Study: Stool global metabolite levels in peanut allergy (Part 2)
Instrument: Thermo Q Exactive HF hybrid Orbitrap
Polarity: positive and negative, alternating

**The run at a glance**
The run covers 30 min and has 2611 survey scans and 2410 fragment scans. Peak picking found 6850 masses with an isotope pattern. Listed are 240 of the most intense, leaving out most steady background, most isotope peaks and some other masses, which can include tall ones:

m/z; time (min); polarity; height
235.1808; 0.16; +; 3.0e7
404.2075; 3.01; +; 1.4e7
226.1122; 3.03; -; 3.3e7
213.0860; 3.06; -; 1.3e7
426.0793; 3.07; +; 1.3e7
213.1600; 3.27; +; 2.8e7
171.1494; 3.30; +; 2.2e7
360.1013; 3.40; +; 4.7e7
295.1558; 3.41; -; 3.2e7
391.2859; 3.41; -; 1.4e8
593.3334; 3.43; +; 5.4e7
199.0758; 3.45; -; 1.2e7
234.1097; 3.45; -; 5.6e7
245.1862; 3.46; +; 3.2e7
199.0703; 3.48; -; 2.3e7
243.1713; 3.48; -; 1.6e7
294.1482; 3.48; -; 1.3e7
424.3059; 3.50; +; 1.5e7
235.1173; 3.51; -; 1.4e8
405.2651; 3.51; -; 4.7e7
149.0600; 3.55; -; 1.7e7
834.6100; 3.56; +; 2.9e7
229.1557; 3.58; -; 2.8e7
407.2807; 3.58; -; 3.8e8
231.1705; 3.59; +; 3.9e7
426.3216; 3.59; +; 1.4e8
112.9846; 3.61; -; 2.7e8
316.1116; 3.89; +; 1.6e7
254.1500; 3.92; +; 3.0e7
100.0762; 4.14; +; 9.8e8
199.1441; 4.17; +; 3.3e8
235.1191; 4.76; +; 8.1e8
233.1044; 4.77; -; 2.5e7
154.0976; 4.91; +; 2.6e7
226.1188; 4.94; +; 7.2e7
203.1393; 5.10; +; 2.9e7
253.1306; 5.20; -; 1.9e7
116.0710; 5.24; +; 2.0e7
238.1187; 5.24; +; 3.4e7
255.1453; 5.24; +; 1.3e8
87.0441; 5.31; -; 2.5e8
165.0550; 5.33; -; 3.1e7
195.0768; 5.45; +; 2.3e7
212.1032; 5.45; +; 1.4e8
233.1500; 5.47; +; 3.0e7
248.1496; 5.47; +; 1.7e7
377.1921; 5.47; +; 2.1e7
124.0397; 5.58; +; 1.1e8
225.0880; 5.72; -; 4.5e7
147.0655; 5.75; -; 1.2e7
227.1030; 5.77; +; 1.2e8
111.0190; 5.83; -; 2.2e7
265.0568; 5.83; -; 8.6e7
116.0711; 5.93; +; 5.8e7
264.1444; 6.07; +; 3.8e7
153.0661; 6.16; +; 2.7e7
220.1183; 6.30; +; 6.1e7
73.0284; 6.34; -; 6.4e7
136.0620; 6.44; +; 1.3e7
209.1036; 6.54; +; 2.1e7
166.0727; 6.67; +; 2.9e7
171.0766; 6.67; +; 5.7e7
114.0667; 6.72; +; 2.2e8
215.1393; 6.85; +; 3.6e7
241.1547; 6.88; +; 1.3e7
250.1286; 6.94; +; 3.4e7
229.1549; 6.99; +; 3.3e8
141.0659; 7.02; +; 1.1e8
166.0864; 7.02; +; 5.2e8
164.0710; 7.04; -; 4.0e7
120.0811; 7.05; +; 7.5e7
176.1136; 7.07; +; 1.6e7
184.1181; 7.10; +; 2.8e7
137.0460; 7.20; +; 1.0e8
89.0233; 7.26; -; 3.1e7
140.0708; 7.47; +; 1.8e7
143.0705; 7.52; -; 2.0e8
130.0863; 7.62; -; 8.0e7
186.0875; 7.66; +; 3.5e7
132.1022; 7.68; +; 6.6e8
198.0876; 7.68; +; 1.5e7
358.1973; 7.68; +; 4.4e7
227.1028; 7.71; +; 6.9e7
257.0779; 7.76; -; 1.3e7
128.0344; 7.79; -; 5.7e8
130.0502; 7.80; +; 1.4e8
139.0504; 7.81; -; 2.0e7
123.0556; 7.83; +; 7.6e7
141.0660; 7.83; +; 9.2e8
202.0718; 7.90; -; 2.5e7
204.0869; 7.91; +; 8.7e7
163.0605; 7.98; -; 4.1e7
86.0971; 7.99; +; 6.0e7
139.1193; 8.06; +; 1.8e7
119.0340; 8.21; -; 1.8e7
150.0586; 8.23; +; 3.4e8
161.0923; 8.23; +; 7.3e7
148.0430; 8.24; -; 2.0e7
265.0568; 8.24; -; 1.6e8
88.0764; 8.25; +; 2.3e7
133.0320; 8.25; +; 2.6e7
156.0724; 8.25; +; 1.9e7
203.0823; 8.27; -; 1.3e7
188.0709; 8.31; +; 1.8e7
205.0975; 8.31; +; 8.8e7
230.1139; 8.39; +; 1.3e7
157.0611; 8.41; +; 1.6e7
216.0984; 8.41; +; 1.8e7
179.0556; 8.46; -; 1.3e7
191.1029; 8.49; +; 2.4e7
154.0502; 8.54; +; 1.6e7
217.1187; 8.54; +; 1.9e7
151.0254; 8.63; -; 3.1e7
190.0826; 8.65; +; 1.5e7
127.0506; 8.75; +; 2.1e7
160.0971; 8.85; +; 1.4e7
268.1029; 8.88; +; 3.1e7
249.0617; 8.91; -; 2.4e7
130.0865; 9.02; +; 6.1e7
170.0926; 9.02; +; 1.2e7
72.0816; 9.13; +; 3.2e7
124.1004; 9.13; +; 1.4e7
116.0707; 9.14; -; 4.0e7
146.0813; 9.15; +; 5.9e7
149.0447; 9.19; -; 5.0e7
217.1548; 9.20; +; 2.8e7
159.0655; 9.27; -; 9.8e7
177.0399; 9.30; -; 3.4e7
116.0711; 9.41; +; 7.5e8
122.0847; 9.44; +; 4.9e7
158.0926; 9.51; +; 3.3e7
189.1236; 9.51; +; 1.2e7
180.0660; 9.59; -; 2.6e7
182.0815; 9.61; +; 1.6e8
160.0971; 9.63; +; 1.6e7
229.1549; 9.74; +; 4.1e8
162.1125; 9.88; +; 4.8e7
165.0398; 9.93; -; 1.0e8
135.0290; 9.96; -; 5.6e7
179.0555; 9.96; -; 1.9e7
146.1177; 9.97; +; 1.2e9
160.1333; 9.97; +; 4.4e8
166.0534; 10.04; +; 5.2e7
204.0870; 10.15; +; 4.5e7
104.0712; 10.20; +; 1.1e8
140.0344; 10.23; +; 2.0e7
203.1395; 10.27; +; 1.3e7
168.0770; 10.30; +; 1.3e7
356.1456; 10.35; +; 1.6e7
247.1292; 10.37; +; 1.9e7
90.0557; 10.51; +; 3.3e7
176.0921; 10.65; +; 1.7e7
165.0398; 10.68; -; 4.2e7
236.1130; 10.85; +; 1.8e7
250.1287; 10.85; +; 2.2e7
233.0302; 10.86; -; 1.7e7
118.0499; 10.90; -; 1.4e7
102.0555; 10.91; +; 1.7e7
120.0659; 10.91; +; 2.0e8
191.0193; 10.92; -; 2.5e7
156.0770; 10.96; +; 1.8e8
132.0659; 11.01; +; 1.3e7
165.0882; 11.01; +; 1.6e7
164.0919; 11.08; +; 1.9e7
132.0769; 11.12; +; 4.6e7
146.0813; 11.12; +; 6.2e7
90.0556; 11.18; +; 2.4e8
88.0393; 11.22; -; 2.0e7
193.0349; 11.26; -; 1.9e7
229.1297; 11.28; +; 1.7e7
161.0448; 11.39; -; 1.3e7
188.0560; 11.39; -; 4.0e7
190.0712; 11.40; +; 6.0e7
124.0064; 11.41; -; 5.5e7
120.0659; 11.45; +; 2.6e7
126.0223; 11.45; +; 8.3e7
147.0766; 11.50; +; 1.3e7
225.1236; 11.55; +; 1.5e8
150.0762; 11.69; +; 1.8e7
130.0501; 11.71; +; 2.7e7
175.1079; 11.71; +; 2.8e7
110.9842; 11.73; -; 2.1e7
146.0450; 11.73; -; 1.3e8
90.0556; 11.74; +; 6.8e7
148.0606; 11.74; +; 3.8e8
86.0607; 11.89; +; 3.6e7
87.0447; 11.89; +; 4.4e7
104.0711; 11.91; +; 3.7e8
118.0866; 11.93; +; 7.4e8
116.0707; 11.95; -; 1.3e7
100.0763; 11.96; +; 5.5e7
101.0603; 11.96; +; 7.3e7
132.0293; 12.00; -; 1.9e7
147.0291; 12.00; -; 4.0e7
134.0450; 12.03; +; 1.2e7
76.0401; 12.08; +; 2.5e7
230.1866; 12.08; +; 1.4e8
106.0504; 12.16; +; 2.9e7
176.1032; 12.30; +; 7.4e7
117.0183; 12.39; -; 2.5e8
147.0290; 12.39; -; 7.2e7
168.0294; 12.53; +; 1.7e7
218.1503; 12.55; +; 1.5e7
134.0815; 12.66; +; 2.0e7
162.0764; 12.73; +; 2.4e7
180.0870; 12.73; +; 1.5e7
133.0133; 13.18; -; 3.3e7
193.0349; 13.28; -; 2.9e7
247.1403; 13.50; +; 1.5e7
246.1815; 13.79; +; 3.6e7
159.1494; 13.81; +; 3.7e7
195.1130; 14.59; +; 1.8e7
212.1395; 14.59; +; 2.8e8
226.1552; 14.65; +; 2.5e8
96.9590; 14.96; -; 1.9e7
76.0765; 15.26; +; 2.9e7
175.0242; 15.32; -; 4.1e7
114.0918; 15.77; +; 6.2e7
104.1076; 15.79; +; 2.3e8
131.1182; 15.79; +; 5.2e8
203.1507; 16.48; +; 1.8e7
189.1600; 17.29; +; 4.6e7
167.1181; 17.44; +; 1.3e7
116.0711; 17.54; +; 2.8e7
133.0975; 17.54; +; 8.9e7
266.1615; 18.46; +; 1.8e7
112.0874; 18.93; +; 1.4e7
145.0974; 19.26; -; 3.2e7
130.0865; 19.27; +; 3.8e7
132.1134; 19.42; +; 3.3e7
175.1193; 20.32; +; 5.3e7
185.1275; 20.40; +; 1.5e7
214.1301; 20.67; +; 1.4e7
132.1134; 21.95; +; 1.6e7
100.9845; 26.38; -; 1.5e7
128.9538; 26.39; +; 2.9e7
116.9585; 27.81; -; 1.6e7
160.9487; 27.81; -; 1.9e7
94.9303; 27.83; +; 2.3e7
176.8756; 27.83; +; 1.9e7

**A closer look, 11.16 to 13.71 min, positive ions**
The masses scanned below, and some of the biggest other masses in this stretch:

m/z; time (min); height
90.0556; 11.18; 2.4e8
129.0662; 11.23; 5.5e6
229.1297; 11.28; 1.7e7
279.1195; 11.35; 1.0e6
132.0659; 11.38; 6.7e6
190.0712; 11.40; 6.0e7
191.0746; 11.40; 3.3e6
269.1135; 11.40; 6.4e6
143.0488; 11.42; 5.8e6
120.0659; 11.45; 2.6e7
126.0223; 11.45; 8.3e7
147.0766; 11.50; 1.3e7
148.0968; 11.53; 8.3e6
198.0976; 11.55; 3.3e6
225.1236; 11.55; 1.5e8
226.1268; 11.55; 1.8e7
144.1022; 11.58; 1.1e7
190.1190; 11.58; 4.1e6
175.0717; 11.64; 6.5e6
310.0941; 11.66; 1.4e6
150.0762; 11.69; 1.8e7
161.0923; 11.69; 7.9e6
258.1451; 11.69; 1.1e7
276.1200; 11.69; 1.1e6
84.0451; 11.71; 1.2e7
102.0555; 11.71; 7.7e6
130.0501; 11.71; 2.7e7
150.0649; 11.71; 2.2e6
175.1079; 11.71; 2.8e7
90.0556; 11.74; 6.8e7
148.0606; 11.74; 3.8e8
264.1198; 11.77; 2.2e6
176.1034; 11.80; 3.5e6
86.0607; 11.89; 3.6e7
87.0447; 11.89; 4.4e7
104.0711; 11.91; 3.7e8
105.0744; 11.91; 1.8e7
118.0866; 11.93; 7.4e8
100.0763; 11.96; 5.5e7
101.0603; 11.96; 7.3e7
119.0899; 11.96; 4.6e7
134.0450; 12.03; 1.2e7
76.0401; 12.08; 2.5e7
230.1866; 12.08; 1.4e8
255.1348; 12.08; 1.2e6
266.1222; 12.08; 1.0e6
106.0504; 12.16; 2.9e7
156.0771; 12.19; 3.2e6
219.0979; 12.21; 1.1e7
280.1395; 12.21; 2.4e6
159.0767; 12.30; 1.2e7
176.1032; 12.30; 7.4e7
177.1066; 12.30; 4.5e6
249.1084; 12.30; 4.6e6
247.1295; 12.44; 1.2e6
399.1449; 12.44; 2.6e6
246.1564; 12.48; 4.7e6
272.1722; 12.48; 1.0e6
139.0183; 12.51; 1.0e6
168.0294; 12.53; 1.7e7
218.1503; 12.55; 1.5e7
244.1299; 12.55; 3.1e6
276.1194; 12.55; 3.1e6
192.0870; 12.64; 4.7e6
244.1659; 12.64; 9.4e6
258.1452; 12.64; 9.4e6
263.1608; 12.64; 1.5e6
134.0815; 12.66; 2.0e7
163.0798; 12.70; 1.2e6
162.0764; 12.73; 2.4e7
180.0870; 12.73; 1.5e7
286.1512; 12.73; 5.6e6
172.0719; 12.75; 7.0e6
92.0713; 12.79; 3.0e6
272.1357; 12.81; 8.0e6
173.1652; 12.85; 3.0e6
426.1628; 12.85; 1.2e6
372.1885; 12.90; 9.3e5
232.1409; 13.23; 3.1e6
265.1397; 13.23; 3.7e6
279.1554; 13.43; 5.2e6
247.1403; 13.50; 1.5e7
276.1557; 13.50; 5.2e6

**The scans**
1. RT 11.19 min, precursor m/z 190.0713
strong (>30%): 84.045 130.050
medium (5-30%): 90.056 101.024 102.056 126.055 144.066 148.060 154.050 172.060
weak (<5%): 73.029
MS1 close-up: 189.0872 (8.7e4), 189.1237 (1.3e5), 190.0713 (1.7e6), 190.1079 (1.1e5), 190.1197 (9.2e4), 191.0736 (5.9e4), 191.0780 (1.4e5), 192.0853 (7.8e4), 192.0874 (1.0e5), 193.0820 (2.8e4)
Likely N-acetyl-dl-glutamic acid, CC(=O)NC(CCC(=O)O)C(=O)O (C7H11NO5, [M+H]+).
Peaks: 172.060 C7H10NO4+; 154.050 C7H8NO3+; 148.060 C5H10NO4+; 144.066 C6H10NO3+; 130.050 C5H8NO3+; 126.055 C6H8NO2+; 102.056 C4H8NO2+; 101.024 C4H5O3+; 90.056 C3H8NO2+; 84.045 C4H6NO+; 73.029 C3H5O2+
Ranked candidates for C7H11NO5 [M+H]+: 83% N-acetyl-dl-glutamic acid, CC(=O)NC(CCC(=O)O)C(=O)O; 17% not listed

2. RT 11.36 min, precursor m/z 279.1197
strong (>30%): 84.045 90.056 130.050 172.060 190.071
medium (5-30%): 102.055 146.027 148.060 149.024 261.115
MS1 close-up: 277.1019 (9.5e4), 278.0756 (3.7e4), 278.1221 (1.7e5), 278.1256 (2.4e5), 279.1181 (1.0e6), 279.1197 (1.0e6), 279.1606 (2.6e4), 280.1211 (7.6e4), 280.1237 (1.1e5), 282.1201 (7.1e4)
Tentative composition C10H19N2O7+. Likely class: Carboxylic acids and derivatives. The spectrum may be mixed.
Peaks: 190.071 C7H12NO5+; 172.060 C7H10NO4+; 149.024 C8H5O3+; 148.060 C5H10NO4+; 130.050 C5H8NO3+; 102.055 C4H8NO2+; 90.056 C3H8NO2+; 84.045 C4H6NO+

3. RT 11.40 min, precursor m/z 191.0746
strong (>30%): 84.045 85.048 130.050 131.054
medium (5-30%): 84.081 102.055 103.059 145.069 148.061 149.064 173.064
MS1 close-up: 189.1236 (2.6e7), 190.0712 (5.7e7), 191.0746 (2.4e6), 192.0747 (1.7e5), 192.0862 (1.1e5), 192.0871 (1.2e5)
Composition C7H12NO5+; not identified further. The selected precursor is its M+1 isotope peak.

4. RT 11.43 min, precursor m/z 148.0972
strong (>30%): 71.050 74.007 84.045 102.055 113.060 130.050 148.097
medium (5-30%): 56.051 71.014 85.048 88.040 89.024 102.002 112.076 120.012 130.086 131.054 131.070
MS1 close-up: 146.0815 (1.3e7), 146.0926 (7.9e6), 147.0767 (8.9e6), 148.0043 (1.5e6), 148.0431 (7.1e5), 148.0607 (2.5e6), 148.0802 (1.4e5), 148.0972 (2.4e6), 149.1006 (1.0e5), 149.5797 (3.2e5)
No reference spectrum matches. No confident formula. Precursor loses H2O + NH3 to 113.060, C2H6O to 102.055. Small ions: 102.055 C4H8NO2+, 89.024 C3H5O3+, 88.040 C3H6NO2+, 71.050 C4H7O+, 56.051 C3H6N+. The spectrum may be mixed.

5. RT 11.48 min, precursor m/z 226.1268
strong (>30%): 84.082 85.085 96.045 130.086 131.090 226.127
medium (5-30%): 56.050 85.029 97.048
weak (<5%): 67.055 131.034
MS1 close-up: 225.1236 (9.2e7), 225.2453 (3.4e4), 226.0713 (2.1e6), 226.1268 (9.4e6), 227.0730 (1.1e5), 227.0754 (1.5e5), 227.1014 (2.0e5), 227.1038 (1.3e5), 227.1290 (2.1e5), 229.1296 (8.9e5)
Likely formula C11H16N2O3 ([M+H]+, ion C11H17N2O3+). The selected precursor is its M+1 isotope peak.

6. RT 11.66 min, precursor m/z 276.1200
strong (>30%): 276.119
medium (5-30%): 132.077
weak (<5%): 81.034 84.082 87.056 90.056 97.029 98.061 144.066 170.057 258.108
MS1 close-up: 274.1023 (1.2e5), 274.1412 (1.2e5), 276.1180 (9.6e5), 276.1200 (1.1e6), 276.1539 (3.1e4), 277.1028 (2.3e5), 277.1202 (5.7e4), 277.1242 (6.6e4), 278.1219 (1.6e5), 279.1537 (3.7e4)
Tentative composition C10H18N3O6+.
Peaks: 276.119 C10H18N3O6+ (precursor); 258.108 C10H16N3O5+; 170.057 C6H8N3O3+; 144.066 C6H10NO3+; 132.077 C4H10N3O2+; 98.061 C5H8NO+; 97.029 C5H5O2+; 90.056 C3H8NO2+; 87.056 C3H7N2O+; 84.082 C5H10N+; 81.034 C5H5O+

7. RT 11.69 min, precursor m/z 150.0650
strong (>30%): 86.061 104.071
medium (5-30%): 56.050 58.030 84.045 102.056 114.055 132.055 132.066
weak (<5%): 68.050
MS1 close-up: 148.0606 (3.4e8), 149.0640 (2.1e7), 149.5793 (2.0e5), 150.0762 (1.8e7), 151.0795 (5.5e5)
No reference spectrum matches. No confident formula. Small ions: 104.071 C4H10NO2+, 102.056 C4H8NO2+, 86.061 C4H8NO+, 84.045 C4H6NO+, 58.030 C2H4NO+, 56.050 C3H6N+. The spectrum may be mixed.

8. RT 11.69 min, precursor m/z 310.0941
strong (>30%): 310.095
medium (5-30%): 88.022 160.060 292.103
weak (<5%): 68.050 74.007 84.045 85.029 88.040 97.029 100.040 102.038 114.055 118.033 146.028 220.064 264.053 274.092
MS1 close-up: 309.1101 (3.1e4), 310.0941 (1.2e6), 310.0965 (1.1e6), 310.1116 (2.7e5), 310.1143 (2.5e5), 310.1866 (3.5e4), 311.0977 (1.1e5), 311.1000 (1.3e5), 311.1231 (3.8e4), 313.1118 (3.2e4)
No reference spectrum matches. No confident formula. Small ions: 114.055 C5H8NO2+, 100.040 C4H6NO2+, 97.029 C5H5O2+, 88.040 C3H6NO2+, 85.029 C4H5O2+, 84.045 C4H6NO+, 68.050 C4H6N+. The spectrum may be mixed.

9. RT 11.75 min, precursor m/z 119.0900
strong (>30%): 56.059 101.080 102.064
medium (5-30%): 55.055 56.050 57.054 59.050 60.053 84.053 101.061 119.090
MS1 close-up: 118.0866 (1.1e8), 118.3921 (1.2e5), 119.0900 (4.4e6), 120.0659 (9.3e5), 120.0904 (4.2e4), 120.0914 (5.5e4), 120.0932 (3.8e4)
Tentative composition C5H12NO2+. The selected precursor is its M+1 isotope peak.

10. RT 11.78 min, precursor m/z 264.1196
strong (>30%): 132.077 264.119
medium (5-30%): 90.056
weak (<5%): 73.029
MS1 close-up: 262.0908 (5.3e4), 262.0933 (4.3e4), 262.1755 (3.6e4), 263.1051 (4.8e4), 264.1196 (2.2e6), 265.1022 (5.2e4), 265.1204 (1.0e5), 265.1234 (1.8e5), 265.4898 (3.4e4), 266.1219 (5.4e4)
Likely formula C9H17N3O6 ([M+H]+, ion C9H18N3O6+). Likely class: Carboxylic acids and derivatives.
Peaks: 264.119 C9H18N3O6+ (precursor); 132.077 C4H10N3O2+; 90.056 C3H8NO2+; 73.029 C3H5O2+
Ranked candidates for C9H17N3O6 [M+H]+: 35% Creatine riboside, CN(CC(=O)O)C(N)=NC1OC(CO)C(O)C1O; 3% CN(CC(=O)OC1OCC(O)C(O)C1O)C(=N)N (in silico); 62% not listed

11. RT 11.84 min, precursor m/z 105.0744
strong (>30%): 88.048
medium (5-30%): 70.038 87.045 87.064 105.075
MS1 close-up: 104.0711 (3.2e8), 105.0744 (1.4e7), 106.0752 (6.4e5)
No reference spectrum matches. No confident formula. Precursor loses NH3 to 88.048, H2O to 87.064, H2O + NH3 to 70.038.

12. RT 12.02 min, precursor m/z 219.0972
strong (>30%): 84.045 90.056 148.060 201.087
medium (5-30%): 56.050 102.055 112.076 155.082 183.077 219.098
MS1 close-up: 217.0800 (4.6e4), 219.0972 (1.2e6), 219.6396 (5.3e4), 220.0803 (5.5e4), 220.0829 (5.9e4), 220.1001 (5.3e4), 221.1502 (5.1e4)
[M+H]+ of C8H14N2O5; a weak lead is r-glutamyl alanine, CC(NC(=O)C(N)CCC(=O)O)C(=O)O or something close to it. Likely class: Carboxylic acids and derivatives.
Peaks: 219.098 C8H15N2O5+ (precursor); 201.087 C8H13N2O4+; 183.077 C8H11N2O3+; 155.082 C7H11N2O2+; 148.060 C5H10NO4+; 112.076 C6H10NO+; 102.055 C4H8NO2+; 90.056 C3H8NO2+; 84.045 C4H6NO+; 56.050 C3H6N+

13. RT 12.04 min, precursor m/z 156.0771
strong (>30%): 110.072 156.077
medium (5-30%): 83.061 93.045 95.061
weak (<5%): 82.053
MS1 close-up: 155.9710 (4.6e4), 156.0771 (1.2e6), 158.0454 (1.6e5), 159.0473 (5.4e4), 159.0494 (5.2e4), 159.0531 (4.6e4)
histidine, C6H9N3O2, [M+H]+, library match (level 2). SMILES NC(Cc1cnc[nH]1)C(=O)O. (Organic acids and derivatives / Carboxylic acids and derivatives).
Peaks: 156.077 C6H10N3O2+ (precursor); 110.072 C5H8N3+ histidine immonium; 95.061 C5H7N2+; 93.045 C5H5N2+; 83.061 C4H7N2+

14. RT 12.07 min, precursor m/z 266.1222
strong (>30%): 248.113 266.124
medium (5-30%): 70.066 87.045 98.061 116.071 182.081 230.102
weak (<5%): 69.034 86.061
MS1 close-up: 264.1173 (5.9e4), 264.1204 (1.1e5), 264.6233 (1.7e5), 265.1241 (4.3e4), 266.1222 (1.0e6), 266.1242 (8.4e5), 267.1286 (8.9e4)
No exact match. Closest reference: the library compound, O=CC(NCC(O)CO)C(O)C(O)C(O)CO ([M+H]+ 254.1234), shifted by +12.0000 (+C). (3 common, 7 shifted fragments) Ion C10H20NO7+, neutral C10H19NO7. The link is tentative.
Peaks: 266.124 C10H20NO7+ (precursor); 248.113 C10H18NO6+; 230.102 C10H16NO5+; 182.081 C9H12NO3+; 116.071 C5H10NO2+; 98.061 C5H8NO+; 86.061 C4H8NO+

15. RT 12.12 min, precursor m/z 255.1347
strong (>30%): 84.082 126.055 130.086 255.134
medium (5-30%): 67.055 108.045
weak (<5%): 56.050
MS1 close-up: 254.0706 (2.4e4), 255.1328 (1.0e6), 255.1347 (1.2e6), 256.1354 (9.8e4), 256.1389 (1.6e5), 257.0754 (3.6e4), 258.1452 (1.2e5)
Likely formula C12H18N2O4 ([M+H]+, ion C12H19N2O4+). Likely class: Carboxylic acids and derivatives.
Peaks: 255.134 C12H19N2O4+ (precursor); 130.086 C6H12NO2+; 126.055 C6H8NO2+; 108.045 C6H6NO+; 84.082 C5H10N+; 67.055 C5H7+; 56.050 C3H6N+
Ranked candidates: 12% NC(CCCC[n+]1cc(O)cc(CO)c1)C(=O)O as [M]+; 10% Pyridosine, Cc1cc(=O)c(O)cn1CCCCC(N)C(=O)O as [M+H]+; 4% Cc1c(O)c(=O)ccn1CCCCC(N)C(=O)O as [M+H]+; 74% not listed

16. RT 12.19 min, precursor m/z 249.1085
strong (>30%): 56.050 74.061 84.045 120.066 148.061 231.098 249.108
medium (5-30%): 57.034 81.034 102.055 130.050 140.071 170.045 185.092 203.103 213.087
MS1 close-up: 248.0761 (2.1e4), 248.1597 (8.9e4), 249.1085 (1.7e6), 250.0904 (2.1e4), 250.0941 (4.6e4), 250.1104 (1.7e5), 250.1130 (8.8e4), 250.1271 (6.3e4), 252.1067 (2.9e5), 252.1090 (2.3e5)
C9H16N2O6, [M+H]+: Glu-Thr or an isomer (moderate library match). CC(O)C(N=C(O)C(N)CCC(=O)O)C(=O)O. Class: Carboxylic acids and derivatives.
Peaks: 249.108 C9H17N2O6+ (precursor); 231.098 C9H15N2O5+; 213.087 C9H13N2O4+; 185.092 C8H13N2O3+; 140.071 C7H10NO2+; 130.050 C5H8NO3+; 120.066 C4H10NO3+; 102.055 C4H8NO2+; 84.045 C4H6NO+; 74.061 C3H8NO+; 56.050 C3H6N+

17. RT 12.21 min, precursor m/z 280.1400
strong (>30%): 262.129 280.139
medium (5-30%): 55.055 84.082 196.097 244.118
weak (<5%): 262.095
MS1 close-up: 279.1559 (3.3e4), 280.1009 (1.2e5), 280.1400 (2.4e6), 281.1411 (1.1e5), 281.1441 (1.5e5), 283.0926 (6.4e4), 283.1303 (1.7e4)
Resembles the [M+H]+ spectrum of a known compound (CC(CO)NC(C=O)C(O)C(O)C(O)CO, m/z 238.1285); the precursor differs by +C2H2O. 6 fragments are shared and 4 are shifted. Ion C11H22NO7+, neutral C11H21NO7. Treat the relationship as a lead only.
Peaks: 280.139 C11H22NO7+ (precursor); 262.129 C11H20NO6+; 244.118 C11H18NO5+; 196.097 C10H14NO3+; 84.082 C5H10N+

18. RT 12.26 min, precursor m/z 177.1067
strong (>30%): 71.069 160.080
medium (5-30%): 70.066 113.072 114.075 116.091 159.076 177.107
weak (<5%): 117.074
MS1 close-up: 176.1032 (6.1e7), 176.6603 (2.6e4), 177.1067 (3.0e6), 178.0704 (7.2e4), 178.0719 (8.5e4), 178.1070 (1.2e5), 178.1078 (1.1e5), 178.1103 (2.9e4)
Composition C6H14N3O3+; not identified further. The selected precursor is its M+1 isotope peak.

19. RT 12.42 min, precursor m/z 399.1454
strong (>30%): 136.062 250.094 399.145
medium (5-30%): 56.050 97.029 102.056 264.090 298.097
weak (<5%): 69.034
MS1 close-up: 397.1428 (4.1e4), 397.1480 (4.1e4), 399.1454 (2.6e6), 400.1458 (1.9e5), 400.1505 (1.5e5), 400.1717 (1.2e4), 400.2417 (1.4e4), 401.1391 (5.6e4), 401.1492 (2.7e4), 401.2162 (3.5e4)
C15H23N6O5S, seen as [M]+. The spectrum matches S-adenosyl-L-methionine, C[S+](CCC(N)C(=O)O)CC1OC(n2cnc3c(N)ncnc32)C(O)C1O (MSI level 2). Isomers are not excluded. Belongs to 5-deoxyribonucleosides.
Peaks: 399.145 C15H23N6O5S+ (precursor); 298.097 C11H16N5O3S+; 250.094 C10H12N5O3+; 136.062 C5H6N5+ protonated adenine; 102.056 C4H8NO2+; 97.029 C5H5O2+; 69.034 C4H5O+; 56.050 C3H6N+

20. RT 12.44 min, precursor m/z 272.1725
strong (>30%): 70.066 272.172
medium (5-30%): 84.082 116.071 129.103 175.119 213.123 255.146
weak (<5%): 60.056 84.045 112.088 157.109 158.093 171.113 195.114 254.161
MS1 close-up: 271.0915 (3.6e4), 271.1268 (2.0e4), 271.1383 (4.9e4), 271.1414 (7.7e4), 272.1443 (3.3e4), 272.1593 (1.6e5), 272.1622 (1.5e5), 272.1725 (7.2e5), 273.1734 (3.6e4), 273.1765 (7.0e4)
Likely formula C11H21N5O3 ([M+H]+, ion C11H22N5O3+). Likely class: Carboxylic acids and derivatives.
Peaks: 272.172 C11H22N5O3+ (precursor); 255.146 C11H19N4O3+; 254.161 C11H20N5O2+; 213.123 C10H17N2O3+; 195.114 C10H15N2O2+; 175.119 C6H15N4O2+; 171.113 C8H15N2O2+; 158.093 C6H12N3O2+; 157.109 C6H13N4O+; 129.103 C6H13N2O+; 116.071 C5H10NO2+; 112.088 C5H10N3+; 84.082 C5H10N+; 84.045 C4H6NO+; 70.066 C4H8N+
Ranked candidates for C11H21N5O3 [M+H]+: 40% NC(N)=NCCCC(N)C(=O)N1CCCC1C(=O)O; 7% Prolylarginine, N=C(N)NCCCC(NC(=O)C1CCCN1)C(=O)O; 53% not listed

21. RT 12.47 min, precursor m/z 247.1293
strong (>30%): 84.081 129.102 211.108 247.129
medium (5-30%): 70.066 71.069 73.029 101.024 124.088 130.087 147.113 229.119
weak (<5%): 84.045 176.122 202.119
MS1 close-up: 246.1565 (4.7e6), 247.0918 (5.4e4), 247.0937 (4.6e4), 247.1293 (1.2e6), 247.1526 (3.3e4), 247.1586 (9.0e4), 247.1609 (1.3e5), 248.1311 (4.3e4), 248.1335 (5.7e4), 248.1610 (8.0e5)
Tentatively 6-amino-2-(3-carboxypropanoylamino)hexanoic acid, NCCCCC(NC(=O)CCC(=O)O)C(=O)O (C10H18N2O5, [M+H]+). Likely class: Carboxylic acids and derivatives.
Peaks: 247.129 C10H19N2O5+ (precursor); 229.119 C10H17N2O4+; 211.108 C10H15N2O3+; 147.113 C6H15N2O2+; 130.087 C6H12NO2+; 129.102 C6H13N2O+; 101.024 C4H5O3+; 84.081 C5H10N+; 84.045 C4H6NO+; 73.029 C3H5O2+; 70.066 C4H8N+
Ranked candidates for C10H18N2O5 [M+H]+: 69% 6-amino-2-(3-carboxypropanoylamino)hexanoic acid, NCCCCC(NC(=O)CCC(=O)O)C(=O)O; 31% not listed

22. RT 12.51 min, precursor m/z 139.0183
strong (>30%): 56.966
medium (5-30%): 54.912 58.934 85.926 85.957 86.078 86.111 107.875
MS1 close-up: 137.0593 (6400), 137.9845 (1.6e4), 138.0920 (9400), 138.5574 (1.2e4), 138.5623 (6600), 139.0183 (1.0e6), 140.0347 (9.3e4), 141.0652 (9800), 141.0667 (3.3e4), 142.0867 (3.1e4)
Reads as inorganic or metal-containing ion.

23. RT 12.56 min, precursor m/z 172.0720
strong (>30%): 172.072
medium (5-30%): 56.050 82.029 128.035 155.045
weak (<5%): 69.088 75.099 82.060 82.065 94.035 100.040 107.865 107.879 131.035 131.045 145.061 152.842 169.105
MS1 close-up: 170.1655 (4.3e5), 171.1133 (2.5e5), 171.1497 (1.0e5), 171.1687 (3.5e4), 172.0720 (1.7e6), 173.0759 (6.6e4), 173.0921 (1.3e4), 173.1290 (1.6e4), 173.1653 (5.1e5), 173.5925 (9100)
Composition C6H10N3O3+; not identified further.
Peaks: 172.072 C6H10N3O3+ (precursor); 155.045 C6H7N2O3+; 145.061 C5H9N2O3+; 131.045 C4H7N2O3+; 128.035 C5H6NO3+; 100.040 C4H6NO2+; 82.065 C5H8N+; 82.029 C4H4NO+; 56.050 C3H6N+

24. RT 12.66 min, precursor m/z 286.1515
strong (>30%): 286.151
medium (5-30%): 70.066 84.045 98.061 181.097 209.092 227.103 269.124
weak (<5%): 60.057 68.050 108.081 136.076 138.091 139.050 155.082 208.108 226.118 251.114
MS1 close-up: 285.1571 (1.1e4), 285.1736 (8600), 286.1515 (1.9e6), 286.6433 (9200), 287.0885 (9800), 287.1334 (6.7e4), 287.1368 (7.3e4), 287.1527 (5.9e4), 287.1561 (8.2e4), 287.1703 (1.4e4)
Likely formula C11H19N5O4 ([M+H]+, ion C11H20N5O4+). Likely class: Carboxylic acids and derivatives.
Peaks: 286.151 C11H20N5O4+ (precursor); 269.124 C11H17N4O4+; 251.114 C11H15N4O3+; 227.103 C10H15N2O4+; 226.118 C10H16N3O3+; 209.092 C10H13N2O3+; 208.108 C10H14N3O2+; 181.097 C9H13N2O2+; 155.082 C7H11N2O2+; 139.050 C6H7N2O2+; 138.091 C8H12NO+; 136.076 C8H10NO+; 108.081 C7H10N+; 98.061 C5H8NO+; 84.045 C4H6NO+; 70.066 C4H8N+; 68.050 C4H6N+
Ranked candidates for C11H19N5O4 [M+H]+: 48% cyclo(L-arginyl-glutamyl), N=C(N)NCCCC1NC(=O)C(CCC(=O)O)NC1=O; 52% not listed

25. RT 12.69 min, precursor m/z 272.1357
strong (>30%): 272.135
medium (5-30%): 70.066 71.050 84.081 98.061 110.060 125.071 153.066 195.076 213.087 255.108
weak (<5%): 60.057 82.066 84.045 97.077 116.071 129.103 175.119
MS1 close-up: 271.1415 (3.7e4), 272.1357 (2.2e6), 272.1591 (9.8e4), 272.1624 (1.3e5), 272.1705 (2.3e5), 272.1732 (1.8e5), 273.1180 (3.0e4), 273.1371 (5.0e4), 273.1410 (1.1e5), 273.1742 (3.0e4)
Likely formula C10H17N5O4 ([M+H]+, ion C10H18N5O4+). Likely class: Carboxylic acids and derivatives.
Peaks: 272.135 C10H18N5O4+ (precursor); 255.108 C10H15N4O4+; 213.087 C9H13N2O4+; 195.076 C9H11N2O3+; 175.119 C6H15N4O2+; 153.066 C7H9N2O2+; 129.103 C6H13N2O+; 125.071 C6H9N2O+; 116.071 C5H10NO2+; 110.060 C6H8NO+; 98.061 C5H8NO+; 97.077 C5H9N2+; 84.081 C5H10N+; 84.045 C4H6NO+; 82.066 C5H8N+; 71.050 C4H7O+; 70.066 C4H8N+
Ranked candidates for C10H17N5O4 [M+H]+: 30% cyclo(L-arginyl-aspartyl), N=C(N)NCCCC1NC(=O)C(CC(=O)O)NC1=O; 70% not listed

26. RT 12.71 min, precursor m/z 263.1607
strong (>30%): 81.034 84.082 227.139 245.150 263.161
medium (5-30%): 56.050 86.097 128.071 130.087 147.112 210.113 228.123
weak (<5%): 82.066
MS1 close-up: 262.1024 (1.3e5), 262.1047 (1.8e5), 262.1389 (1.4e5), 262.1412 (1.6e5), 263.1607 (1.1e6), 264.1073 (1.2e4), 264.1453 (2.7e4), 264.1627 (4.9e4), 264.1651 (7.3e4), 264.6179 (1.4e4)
Likely formula C11H22N2O5 ([M+H]+, ion C11H23N2O5+).
Peaks: 263.161 C11H23N2O5+ (precursor); 245.150 C11H21N2O4+; 228.123 C11H18NO4+; 227.139 C11H19N2O3+; 210.113 C11H16NO3+; 130.087 C6H12NO2+; 128.071 C6H10NO2+; 86.097 C5H12N+; 84.082 C5H10N+; 82.066 C5H8N+; 81.034 C5H5O+; 56.050 C3H6N+

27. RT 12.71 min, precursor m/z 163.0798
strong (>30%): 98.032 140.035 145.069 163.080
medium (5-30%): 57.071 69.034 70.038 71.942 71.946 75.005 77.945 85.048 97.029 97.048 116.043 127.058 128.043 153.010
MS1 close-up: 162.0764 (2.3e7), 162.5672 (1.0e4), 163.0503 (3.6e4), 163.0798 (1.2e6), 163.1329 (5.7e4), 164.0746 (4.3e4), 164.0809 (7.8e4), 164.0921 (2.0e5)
Composition C6H12NO4+; not identified further. The selected precursor is its M+1 isotope peak.

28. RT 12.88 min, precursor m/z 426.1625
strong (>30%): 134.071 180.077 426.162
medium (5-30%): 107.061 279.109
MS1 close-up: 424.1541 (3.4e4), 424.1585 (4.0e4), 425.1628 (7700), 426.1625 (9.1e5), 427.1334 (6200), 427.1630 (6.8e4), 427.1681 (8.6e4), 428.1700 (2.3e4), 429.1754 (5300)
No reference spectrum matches. Tentative formulas, best first: C17H24N5O8+ 0.34. Small ions: 134.071 C7H8N3+, 107.061 C6H7N2+.

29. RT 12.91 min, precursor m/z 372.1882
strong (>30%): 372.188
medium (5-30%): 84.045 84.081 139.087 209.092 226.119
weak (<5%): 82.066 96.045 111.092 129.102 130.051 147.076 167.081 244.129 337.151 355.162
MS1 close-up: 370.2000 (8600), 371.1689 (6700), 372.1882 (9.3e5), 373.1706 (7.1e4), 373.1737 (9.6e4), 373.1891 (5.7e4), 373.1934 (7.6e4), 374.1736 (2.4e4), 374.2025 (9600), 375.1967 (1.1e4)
Composition C15H26N5O6+; not identified further.
Peaks: 372.188 C15H26N5O6+ (precursor); 355.162 C15H23N4O6+; 337.151 C15H21N4O5+; 244.129 C10H18N3O4+; 226.119 C10H16N3O3+; 209.092 C10H13N2O3+; 167.081 C8H11N2O2+; 147.076 C5H11N2O3+; 139.087 C7H11N2O+; 130.051 C5H8NO3+; 129.102 C6H13N2O+; 111.092 C6H11N2+; 96.045 C5H6NO+; 84.081 C5H10N+; 84.045 C4H6NO+; 82.066 C5H8N+

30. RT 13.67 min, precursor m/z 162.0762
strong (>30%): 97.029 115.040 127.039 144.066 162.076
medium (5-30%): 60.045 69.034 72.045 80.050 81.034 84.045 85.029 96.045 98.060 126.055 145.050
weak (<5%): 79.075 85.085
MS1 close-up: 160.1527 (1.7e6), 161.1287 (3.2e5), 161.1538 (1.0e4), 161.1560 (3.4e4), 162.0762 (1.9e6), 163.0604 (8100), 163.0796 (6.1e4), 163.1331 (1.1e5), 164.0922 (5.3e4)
Composition C6H12NO4+; not identified further.
Peaks: 162.076 C6H12NO4+ (precursor); 145.050 C6H9O4+; 144.066 C6H10NO3+; 127.039 C6H7O3+; 126.055 C6H8NO2+; 115.040 C5H7O3+; 98.060 C5H8NO+; 97.029 C5H5O2+; 96.045 C5H6NO+; 85.029 C4H5O2+; 84.045 C4H6NO+; 81.034 C5H5O+; 80.050 C5H6N+; 72.045 C3H6NO+; 69.034 C4H5O+; 60.045 C2H6NO+

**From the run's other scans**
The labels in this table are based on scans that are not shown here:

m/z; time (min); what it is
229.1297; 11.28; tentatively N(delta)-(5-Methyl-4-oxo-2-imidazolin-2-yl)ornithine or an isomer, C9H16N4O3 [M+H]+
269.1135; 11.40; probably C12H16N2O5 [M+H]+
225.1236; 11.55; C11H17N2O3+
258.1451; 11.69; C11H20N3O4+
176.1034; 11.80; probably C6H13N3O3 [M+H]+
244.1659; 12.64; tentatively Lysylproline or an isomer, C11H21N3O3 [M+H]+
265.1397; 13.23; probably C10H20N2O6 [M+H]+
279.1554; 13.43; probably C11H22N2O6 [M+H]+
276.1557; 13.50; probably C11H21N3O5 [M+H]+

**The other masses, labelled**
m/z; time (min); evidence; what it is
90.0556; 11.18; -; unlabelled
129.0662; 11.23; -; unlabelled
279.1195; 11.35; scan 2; tentatively C10H19N2O7+ (the spectrum may be mixed)
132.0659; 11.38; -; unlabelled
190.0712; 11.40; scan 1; likely N-acetyl-dl-glutamic acid, C7H11NO5 [M+H]+
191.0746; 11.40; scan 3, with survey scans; probably an isotope peak of 190.0712
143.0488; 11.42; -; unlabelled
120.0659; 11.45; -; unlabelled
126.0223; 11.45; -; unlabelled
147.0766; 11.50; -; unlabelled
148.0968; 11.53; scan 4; unlabelled
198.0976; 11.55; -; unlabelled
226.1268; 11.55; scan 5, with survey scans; probably an isotope peak of 225.1236
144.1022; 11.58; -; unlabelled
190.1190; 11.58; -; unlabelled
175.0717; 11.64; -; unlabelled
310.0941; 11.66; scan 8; unlabelled
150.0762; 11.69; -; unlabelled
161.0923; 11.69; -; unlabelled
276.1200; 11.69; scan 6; tentatively C10H18N3O6+
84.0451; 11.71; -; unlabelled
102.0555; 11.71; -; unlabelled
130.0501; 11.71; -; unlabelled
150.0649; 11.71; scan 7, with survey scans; probably an isotope peak of 148.0606
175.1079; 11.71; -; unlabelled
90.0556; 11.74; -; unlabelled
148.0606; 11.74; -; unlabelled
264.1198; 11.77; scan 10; probably C9H17N3O6 [M+H]+
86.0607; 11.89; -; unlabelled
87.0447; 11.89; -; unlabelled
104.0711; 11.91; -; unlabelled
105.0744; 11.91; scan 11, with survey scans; probably an isotope peak of 104.0711
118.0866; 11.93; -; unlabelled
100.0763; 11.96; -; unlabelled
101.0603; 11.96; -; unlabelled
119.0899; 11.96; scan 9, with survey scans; probably an isotope peak of 118.0866
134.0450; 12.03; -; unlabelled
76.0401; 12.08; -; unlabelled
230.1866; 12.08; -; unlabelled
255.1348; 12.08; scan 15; probably C12H18N2O4 [M+H]+
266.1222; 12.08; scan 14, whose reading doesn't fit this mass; unlabelled
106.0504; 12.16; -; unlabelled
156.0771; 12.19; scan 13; putatively histidine, C6H9N3O2 [M+H]+
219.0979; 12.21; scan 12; tentatively r-glutamyl alanine or an isomer, C8H14N2O5 [M+H]+
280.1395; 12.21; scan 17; probably C11H21NO7 [M+H]+
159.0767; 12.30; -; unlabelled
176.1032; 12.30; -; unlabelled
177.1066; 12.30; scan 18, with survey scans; probably an isotope peak of 176.1032
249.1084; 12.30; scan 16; tentatively Glu-Thr or an isomer, C9H16N2O6 [M+H]+
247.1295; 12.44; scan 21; tentatively 6-amino-2-(3-carboxypropanoylamino)hexanoic acid, C10H18N2O5 [M+H]+
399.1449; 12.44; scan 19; putatively S-adenosyl-L-methionine, C15H23N6O5S [M]+
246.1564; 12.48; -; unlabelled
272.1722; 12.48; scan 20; probably C11H21N5O3 [M+H]+
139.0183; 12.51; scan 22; probably an inorganic or metal-containing ion
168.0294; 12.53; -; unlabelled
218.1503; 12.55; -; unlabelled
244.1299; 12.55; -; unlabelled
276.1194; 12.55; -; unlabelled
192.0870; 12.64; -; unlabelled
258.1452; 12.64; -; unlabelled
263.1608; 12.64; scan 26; probably C11H22N2O5 [M+H]+
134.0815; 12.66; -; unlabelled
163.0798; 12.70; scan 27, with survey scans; probably an isotope peak of 162.0764
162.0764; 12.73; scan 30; C6H12NO4+
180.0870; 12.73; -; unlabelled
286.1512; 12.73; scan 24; probably C11H19N5O4 [M+H]+
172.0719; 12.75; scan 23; C6H10N3O3+
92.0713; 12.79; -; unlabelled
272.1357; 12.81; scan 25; probably C10H17N5O4 [M+H]+
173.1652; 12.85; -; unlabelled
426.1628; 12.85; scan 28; unlabelled
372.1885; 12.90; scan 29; C15H26N5O6+
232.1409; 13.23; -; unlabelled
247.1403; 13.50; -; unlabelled